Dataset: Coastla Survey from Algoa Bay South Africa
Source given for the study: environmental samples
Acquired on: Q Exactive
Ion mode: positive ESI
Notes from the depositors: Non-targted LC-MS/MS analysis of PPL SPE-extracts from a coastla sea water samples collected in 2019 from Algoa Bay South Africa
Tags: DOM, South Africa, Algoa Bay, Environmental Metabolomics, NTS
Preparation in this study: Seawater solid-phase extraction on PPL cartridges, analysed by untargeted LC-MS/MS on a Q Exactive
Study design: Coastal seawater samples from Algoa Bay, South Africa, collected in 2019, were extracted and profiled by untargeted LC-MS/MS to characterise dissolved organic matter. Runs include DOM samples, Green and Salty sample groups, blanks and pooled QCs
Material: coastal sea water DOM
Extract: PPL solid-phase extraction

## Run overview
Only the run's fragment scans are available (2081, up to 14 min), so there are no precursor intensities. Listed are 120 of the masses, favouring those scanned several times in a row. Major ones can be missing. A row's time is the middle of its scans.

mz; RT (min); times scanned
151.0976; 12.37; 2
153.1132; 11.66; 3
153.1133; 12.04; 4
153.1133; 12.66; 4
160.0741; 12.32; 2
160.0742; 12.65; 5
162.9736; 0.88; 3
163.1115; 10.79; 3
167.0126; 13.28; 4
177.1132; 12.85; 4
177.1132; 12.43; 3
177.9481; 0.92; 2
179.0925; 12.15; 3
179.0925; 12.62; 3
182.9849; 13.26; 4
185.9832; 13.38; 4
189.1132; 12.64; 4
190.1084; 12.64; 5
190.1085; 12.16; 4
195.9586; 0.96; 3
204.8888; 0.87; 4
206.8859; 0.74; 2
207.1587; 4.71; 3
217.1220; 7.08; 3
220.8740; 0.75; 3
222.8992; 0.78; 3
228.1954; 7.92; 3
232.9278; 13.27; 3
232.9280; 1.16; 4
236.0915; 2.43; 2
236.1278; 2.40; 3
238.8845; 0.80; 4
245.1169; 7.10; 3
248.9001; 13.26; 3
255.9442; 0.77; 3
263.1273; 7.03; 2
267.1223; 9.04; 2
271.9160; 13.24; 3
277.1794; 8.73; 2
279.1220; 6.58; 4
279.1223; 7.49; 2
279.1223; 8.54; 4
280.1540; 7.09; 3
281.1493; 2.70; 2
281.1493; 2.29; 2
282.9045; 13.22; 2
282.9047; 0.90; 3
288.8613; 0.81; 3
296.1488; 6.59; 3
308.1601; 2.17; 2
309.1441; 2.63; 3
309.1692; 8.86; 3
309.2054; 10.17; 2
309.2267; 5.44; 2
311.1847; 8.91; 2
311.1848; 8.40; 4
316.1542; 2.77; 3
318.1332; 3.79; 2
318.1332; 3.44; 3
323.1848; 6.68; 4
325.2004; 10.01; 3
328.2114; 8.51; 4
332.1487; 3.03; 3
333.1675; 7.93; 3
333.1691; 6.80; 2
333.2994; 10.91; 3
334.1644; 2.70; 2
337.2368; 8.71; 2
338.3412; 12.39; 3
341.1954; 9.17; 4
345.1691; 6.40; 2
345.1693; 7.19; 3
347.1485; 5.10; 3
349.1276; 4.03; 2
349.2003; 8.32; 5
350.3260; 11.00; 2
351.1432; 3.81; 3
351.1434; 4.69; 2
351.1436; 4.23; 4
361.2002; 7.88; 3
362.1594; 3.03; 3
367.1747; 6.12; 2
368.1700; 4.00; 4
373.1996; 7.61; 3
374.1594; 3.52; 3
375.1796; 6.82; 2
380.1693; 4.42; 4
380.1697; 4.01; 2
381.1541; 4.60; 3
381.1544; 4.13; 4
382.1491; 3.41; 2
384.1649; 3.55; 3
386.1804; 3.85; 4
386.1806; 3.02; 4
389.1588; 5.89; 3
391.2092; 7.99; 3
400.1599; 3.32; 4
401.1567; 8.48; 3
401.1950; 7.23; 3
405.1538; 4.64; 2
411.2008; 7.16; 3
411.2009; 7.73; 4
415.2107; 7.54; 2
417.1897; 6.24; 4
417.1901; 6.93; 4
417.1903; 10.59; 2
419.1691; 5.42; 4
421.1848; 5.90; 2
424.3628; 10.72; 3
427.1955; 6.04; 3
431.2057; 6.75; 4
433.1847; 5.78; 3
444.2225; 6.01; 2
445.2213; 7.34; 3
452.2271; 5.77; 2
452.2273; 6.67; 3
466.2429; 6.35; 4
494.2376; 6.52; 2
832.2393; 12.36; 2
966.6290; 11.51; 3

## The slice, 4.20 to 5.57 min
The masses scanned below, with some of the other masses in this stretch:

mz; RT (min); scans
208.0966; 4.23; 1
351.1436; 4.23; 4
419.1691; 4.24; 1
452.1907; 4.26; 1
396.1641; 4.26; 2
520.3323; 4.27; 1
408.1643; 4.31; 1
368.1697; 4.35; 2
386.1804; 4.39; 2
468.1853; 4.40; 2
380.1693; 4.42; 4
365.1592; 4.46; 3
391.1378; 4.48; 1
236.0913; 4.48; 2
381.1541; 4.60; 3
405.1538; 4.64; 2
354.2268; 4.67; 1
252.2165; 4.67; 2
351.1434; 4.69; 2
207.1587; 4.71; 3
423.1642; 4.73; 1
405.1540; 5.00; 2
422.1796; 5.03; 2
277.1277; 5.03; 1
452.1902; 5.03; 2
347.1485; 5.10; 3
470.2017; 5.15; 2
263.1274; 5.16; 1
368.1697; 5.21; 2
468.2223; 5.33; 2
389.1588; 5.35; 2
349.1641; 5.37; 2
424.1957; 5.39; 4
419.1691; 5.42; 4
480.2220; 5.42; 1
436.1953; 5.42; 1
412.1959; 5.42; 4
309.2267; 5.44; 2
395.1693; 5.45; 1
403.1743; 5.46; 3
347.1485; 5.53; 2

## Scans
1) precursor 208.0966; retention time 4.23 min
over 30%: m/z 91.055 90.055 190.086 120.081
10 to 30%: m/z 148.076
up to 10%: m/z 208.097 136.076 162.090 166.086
Likely phenylacetyl-beta-alanine, O=C(O)CCNC(=O)Cc1ccccc1 (C11H13NO3, [M+H]+). Likely class: Carboxylic acids and derivatives.
Candidates for C11H13NO3 [M+H]+, with the chance of each: phenylacetyl-beta-alanine, O=C(O)CCNC(=O)Cc1ccccc1 0.75; other 0.25
Peak formulas, by exact mass: 90.055 = C3H8NO2+; 91.055 = C7H7+ benzyl/tropylium; 120.081 = C8H10N+; 136.076 = C8H10NO+; 148.076 = C9H10NO+; 190.086 = C11H12NO2+; 208.097 = C11H14NO3+ precursor

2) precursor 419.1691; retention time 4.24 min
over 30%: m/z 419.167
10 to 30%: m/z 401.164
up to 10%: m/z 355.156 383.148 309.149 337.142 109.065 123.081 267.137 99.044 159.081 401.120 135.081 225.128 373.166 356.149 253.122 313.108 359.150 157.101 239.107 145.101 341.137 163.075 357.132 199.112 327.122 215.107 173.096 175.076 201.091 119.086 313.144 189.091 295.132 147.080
Neutral losses: CH2O2 to 373.166, C2H4O2 to 359.150, C6H12O6 to 239.107. Small ions: 157.101 C12H13+, 147.080 C10H11O+, 145.101 C11H13+, 123.081 C8H11O+, 119.086 C9H11+, 109.065 C7H9O+, 99.044 C5H7O2+.

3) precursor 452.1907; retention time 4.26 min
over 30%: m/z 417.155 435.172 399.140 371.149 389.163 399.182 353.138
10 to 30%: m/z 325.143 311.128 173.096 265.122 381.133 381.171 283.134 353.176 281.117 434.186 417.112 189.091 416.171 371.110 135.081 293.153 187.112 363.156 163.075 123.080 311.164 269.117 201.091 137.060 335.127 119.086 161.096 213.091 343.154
Best ion formula, uncertain: C22H30NO9+.
Peak formulas, by exact mass: 119.086 = C9H11+; 123.080 = C8H11O+; 137.060 = C8H9O2+; 161.096 = C11H13O+; 163.075 = C10H11O2+; 173.096 = C12H13O+; 187.112 = C13H15O+; 189.091 = C12H13O2+; 201.091 = C13H13O2+; 213.091 = C14H13O2+; 269.117 = C17H17O3+; 283.134 = C18H19O3+; 311.128 = C19H19O4+; 325.143 = C20H21O4+; 343.154 = C20H23O5+; 353.138 = C21H21O5+; 371.149 = C21H23O6+; 416.171 = C22H26NO7+; 417.155 = C22H25O8+

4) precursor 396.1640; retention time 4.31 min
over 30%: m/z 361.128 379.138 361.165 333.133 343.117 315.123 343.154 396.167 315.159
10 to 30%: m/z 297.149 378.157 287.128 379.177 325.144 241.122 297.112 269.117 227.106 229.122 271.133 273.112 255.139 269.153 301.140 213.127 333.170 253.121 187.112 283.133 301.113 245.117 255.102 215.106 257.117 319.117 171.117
Ion C19H26NO8+, likely [M+NH4]+ of C19H22O8; structure open.
Peak formulas, by exact mass: 171.117 = C13H15+; 187.112 = C13H15O+; 213.127 = C15H17O+; 215.106 = C14H15O2+; 241.122 = C16H17O2+; 245.117 = C15H17O3+; 255.102 = C16H15O3+; 255.139 = C17H19O2+; 257.117 = C16H17O3+; 269.117 = C17H17O3+; 271.133 = C17H19O3+; 273.112 = C16H17O4+; 283.133 = C18H19O3+; 287.128 = C17H19O4+; 297.112 = C18H17O4+; 315.123 = C18H19O5+; 319.117 = C17H19O6+; 333.133 = C18H21O6+; 361.128 = C19H21O7+; 396.167 = C19H26NO8+ precursor

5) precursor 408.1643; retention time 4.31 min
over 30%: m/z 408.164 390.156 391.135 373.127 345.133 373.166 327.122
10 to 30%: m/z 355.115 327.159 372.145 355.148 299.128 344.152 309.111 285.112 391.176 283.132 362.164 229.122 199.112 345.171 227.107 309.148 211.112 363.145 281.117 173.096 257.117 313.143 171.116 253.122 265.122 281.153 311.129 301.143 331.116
Best ion formula, uncertain: C20H26NO8+.

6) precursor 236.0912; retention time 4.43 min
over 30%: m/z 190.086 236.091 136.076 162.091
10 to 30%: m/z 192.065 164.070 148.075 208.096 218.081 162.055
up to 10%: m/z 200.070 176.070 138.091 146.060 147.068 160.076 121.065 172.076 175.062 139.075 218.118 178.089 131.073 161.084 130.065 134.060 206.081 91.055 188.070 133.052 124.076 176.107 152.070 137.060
Ion C12H14NO4+, likely [M+H]+ of C12H13NO4; structure open.
Candidates for C12H13NO4 [M+H]+, with the chance of each: 4-(4-methoxy-2-methylanilino)-4-oxobut-2-enoic acid, COc1ccc(NC(=O)C=CC(=O)O)c(C)c1 0.28; other 0.72
Peak formulas, by exact mass: 121.065 = C8H9O+; 136.076 = C8H10NO+; 138.091 = C8H12NO+; 146.060 = C9H8NO+; 148.075 = C9H10NO+; 160.076 = C10H10NO+; 162.055 = C9H8NO2+; 162.091 = C10H12NO+; 164.070 = C9H10NO2+; 176.070 = C10H10NO2+; 190.086 = C11H12NO2+; 192.065 = C10H10NO3+; 200.070 = C12H10NO2+; 208.096 = C11H14NO3+; 218.081 = C12H12NO3+; 236.091 = C12H14NO4+ precursor

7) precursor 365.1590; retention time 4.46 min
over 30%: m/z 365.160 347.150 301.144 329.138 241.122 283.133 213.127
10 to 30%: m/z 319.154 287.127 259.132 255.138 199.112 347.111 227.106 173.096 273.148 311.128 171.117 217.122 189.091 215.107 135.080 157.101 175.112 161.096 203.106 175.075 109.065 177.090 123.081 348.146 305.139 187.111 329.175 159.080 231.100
Ion C19H25O7+, likely [M+H]+ of C19H24O7; structure open.
Peak formulas, by exact mass: 109.065 = C7H9O+; 123.081 = C8H11O+; 157.101 = C12H13+; 159.080 = C11H11O+; 161.096 = C11H13O+; 171.117 = C13H15+; 173.096 = C12H13O+; 175.075 = C11H11O2+; 175.112 = C12H15O+; 177.090 = C11H13O2+; 187.111 = C13H15O+; 189.091 = C12H13O2+; 199.112 = C14H15O+; 213.127 = C15H17O+; 215.107 = C14H15O2+; 227.106 = C15H15O2+; 255.138 = C17H19O2+; 283.133 = C18H19O3+; 287.127 = C17H19O4+; 301.144 = C18H21O4+; 305.139 = C17H21O5+; 311.128 = C19H19O4+; 319.154 = C18H23O5+; 329.138 = C19H21O5+; 347.150 = C19H23O6+; 365.160 = C19H25O7+ precursor

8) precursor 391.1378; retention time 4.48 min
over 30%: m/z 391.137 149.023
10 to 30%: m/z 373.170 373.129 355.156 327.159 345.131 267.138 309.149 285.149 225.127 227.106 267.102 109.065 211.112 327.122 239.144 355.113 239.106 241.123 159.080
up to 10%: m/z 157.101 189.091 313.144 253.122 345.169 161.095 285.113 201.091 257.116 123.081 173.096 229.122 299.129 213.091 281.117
Composition C20H23O8+; not identified further. This scan alone may not settle the call.
Peak formulas, by exact mass: 109.065 = C7H9O+; 123.081 = C8H11O+; 149.023 = C8H5O3+; 157.101 = C12H13+; 159.080 = C11H11O+; 161.095 = C11H13O+; 173.096 = C12H13O+; 189.091 = C12H13O2+; 201.091 = C13H13O2+; 211.112 = C15H15O+; 213.091 = C14H13O2+; 225.127 = C16H17O+; 229.122 = C15H17O2+; 239.144 = C17H19O+; 241.123 = C16H17O2+; 253.122 = C17H17O2+; 267.102 = C17H15O3+; 267.138 = C18H19O2+; 281.117 = C18H17O3+; 285.113 = C17H17O4+; 285.149 = C18H21O3+; 299.129 = C18H19O4+; 313.144 = C19H21O4+; 373.129 = C20H21O7+; 391.137 = C20H23O8+ precursor

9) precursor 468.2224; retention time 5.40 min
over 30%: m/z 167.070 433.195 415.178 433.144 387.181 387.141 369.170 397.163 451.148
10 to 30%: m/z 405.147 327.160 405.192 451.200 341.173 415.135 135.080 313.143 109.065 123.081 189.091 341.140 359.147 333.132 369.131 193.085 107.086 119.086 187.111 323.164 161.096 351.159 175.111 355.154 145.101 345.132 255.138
Ion C23H34NO9+, likely [M+NH4]+ of C23H30O9; structure open.
Peak formulas, by exact mass: 107.086 = C8H11+; 109.065 = C7H9O+; 119.086 = C9H11+; 123.081 = C8H11O+; 145.101 = C11H13+; 161.096 = C11H13O+; 167.070 = C9H11O3+; 175.111 = C12H15O+; 187.111 = C13H15O+; 189.091 = C12H13O2+; 193.085 = C11H13O3+; 255.138 = C17H19O2+; 323.164 = C21H23O3+; 327.160 = C20H23O4+; 341.140 = C20H21O5+; 351.159 = C22H23O4+; 355.154 = C21H23O5+; 369.170 = C22H25O5+; 387.181 = C22H27O6+; 405.192 = C22H29O7+

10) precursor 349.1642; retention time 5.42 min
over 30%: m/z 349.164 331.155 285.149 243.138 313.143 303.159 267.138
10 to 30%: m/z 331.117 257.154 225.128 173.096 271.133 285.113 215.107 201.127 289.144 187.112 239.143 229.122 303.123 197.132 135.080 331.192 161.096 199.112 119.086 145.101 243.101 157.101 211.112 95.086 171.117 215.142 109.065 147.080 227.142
Composition C19H25O6+; not identified further.
Peak formulas, by exact mass: 95.086 = C7H11+; 109.065 = C7H9O+; 119.086 = C9H11+; 145.101 = C11H13+; 147.080 = C10H11O+; 157.101 = C12H13+; 161.096 = C11H13O+; 171.117 = C13H15+; 173.096 = C12H13O+; 187.112 = C13H15O+; 197.132 = C15H17+; 199.112 = C14H15O+; 201.127 = C14H17O+; 211.112 = C15H15O+; 215.107 = C14H15O2+; 225.128 = C16H17O+; 239.143 = C17H19O+; 243.101 = C15H15O3+; 243.138 = C16H19O2+; 257.154 = C17H21O2+; 267.138 = C18H19O2+; 271.133 = C17H19O3+; 285.113 = C17H17O4+; 285.149 = C18H21O3+; 289.144 = C17H21O4+; 303.123 = C17H19O5+; 303.159 = C18H23O4+; 313.143 = C19H21O4+; 331.155 = C19H23O5+; 349.164 = C19H25O6+ precursor

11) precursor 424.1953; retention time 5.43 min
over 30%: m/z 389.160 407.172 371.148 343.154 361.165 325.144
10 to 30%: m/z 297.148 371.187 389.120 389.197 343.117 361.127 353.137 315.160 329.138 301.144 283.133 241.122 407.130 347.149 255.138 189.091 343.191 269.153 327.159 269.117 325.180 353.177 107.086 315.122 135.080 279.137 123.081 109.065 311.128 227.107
Ion C21H30NO8+, likely [M+NH4]+ of C21H26O8; structure open.
Peak formulas, by exact mass: 107.086 = C8H11+; 109.065 = C7H9O+; 123.081 = C8H11O+; 189.091 = C12H13O2+; 227.107 = C15H15O2+; 241.122 = C16H17O2+; 255.138 = C17H19O2+; 283.133 = C18H19O3+; 297.148 = C19H21O3+; 301.144 = C18H21O4+; 311.128 = C19H19O4+; 315.160 = C19H23O4+; 325.144 = C20H21O4+; 327.159 = C20H23O4+; 329.138 = C19H21O5+; 343.117 = C19H19O6+; 343.154 = C20H23O5+; 347.149 = C19H23O6+; 361.165 = C20H25O6+; 389.160 = C21H25O7+; 407.172 = C21H27O8+

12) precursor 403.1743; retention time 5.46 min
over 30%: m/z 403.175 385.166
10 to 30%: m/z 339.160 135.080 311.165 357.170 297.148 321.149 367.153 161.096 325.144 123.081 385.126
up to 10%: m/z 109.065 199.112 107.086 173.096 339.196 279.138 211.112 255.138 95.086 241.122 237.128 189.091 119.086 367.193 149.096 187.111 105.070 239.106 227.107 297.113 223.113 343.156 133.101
Composition C22H27O7+; not identified further.
Peak formulas, by exact mass: 95.086 = C7H11+; 105.070 = C8H9+; 107.086 = C8H11+; 109.065 = C7H9O+; 119.086 = C9H11+; 123.081 = C8H11O+; 133.101 = C10H13+; 149.096 = C10H13O+; 161.096 = C11H13O+; 173.096 = C12H13O+; 189.091 = C12H13O2+; 199.112 = C14H15O+; 211.112 = C15H15O+; 223.113 = C16H15O+; 227.107 = C15H15O2+; 237.128 = C17H17O+; 241.122 = C16H17O2+; 255.138 = C17H19O2+; 279.138 = C19H19O2+; 297.113 = C18H17O4+; 297.148 = C19H21O3+; 311.165 = C20H23O3+; 321.149 = C21H21O3+; 325.144 = C20H21O4+; 339.160 = C21H23O4+; 343.156 = C20H23O5+; 357.170 = C21H25O5+; 385.166 = C22H25O6+; 403.175 = C22H27O7+ precursor

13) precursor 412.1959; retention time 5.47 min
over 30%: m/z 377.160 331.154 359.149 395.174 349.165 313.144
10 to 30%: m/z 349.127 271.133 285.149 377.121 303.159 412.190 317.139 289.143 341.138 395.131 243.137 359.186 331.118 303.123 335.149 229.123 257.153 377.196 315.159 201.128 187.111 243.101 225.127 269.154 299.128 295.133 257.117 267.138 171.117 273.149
Ion C20H30NO8+, likely [M+NH4]+ of C20H26O8; structure open.
Peak formulas, by exact mass: 171.117 = C13H15+; 187.111 = C13H15O+; 201.128 = C14H17O+; 225.127 = C16H17O+; 229.123 = C15H17O2+; 267.138 = C18H19O2+; 269.154 = C18H21O2+; 271.133 = C17H19O3+; 273.149 = C17H21O3+; 285.149 = C18H21O3+; 289.143 = C17H21O4+; 295.133 = C19H19O3+; 299.128 = C18H19O4+; 303.123 = C17H19O5+; 303.159 = C18H23O4+; 313.144 = C19H21O4+; 315.159 = C19H23O4+; 317.139 = C18H21O5+; 331.118 = C18H19O6+; 331.154 = C19H23O5+; 335.149 = C18H23O6+; 341.138 = C20H21O5+; 349.165 = C19H25O6+; 359.149 = C20H23O6+; 377.160 = C20H25O7+

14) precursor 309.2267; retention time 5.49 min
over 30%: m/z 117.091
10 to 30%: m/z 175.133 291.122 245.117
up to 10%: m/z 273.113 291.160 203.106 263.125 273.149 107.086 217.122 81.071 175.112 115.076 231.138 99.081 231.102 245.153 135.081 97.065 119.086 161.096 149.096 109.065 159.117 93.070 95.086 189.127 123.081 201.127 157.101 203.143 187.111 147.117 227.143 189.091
Ion C15H33O6+, likely [M+H]+ of C15H32O6; structure open.
Peak formulas, by exact mass: 81.071 = C6H9+; 93.070 = C7H9+; 95.086 = C7H11+; 97.065 = C6H9O+; 99.081 = C6H11O+; 107.086 = C8H11+; 109.065 = C7H9O+; 115.076 = C6H11O2+; 117.091 = C6H13O2+; 119.086 = C9H11+; 123.081 = C8H11O+; 147.117 = C11H15+; 149.096 = C10H13O+; 157.101 = C12H13+; 159.117 = C12H15+; 161.096 = C11H13O+; 175.133 = C9H19O3+

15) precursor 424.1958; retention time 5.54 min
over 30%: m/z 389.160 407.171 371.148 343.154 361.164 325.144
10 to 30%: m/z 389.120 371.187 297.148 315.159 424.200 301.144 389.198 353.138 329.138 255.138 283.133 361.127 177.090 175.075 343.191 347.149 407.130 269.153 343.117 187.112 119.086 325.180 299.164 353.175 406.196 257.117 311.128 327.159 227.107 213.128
Ion C21H30NO8+, likely [M+NH4]+ of C21H26O8; structure open.
Peak formulas, by exact mass: 119.086 = C9H11+; 175.075 = C11H11O2+; 187.112 = C13H15O+; 213.128 = C15H17O+; 227.107 = C15H15O2+; 255.138 = C17H19O2+; 257.117 = C16H17O3+; 269.153 = C18H21O2+; 283.133 = C18H19O3+; 297.148 = C19H21O3+; 301.144 = C18H21O4+; 311.128 = C19H19O4+; 315.159 = C19H23O4+; 325.144 = C20H21O4+; 343.154 = C20H23O5+; 347.149 = C19H23O6+; 353.138 = C21H21O5+; 361.164 = C20H25O6+; 389.160 = C21H25O7+; 407.171 = C21H27O8+; 424.200 = C21H30NO8+ precursor

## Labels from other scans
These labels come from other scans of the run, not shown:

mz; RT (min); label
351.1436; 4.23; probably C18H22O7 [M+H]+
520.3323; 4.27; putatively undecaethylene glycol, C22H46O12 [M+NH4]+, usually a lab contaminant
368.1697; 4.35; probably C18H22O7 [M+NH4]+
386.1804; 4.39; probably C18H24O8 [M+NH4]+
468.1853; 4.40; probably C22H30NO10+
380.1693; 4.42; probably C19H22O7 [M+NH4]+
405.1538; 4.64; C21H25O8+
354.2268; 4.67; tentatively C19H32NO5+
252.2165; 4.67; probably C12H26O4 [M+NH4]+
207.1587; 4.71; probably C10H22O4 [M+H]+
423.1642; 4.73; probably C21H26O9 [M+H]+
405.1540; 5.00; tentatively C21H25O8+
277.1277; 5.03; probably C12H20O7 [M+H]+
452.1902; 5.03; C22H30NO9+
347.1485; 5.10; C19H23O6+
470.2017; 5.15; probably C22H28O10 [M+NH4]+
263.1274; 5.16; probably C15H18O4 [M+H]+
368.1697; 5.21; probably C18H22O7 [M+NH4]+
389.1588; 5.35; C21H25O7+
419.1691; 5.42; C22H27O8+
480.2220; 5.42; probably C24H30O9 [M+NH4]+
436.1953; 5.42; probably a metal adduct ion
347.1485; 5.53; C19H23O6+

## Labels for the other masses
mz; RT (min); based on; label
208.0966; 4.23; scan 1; likely phenylacetyl-beta-alanine, C11H13NO3 [M+H]+
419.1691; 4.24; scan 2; unassigned
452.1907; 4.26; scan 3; tentatively C22H30NO9+
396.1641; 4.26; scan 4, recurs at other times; probably C19H22O8 [M+NH4]+ (perhaps background, or a peak's tail)
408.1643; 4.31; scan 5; tentatively C20H26NO8+
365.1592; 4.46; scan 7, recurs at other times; probably C19H24O7 [M+H]+ (perhaps background, or a peak's tail)
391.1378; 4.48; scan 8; probably C20H23O8+
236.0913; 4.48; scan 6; probably C12H13NO4 [M+H]+
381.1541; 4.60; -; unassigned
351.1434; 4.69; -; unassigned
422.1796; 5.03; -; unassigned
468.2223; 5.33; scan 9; probably C23H30O9 [M+NH4]+
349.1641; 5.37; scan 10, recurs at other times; C19H25O6+ (perhaps background, or a peak's tail)
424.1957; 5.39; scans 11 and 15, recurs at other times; probably C21H26O8 [M+NH4]+ (perhaps background, or a peak's tail)
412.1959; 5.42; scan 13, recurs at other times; probably C20H26O8 [M+NH4]+ (perhaps background, or a peak's tail)
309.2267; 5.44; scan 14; probably C15H32O6 [M+H]+
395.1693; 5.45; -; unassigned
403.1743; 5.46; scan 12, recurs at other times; C22H27O7+ (perhaps background, or a peak's tail)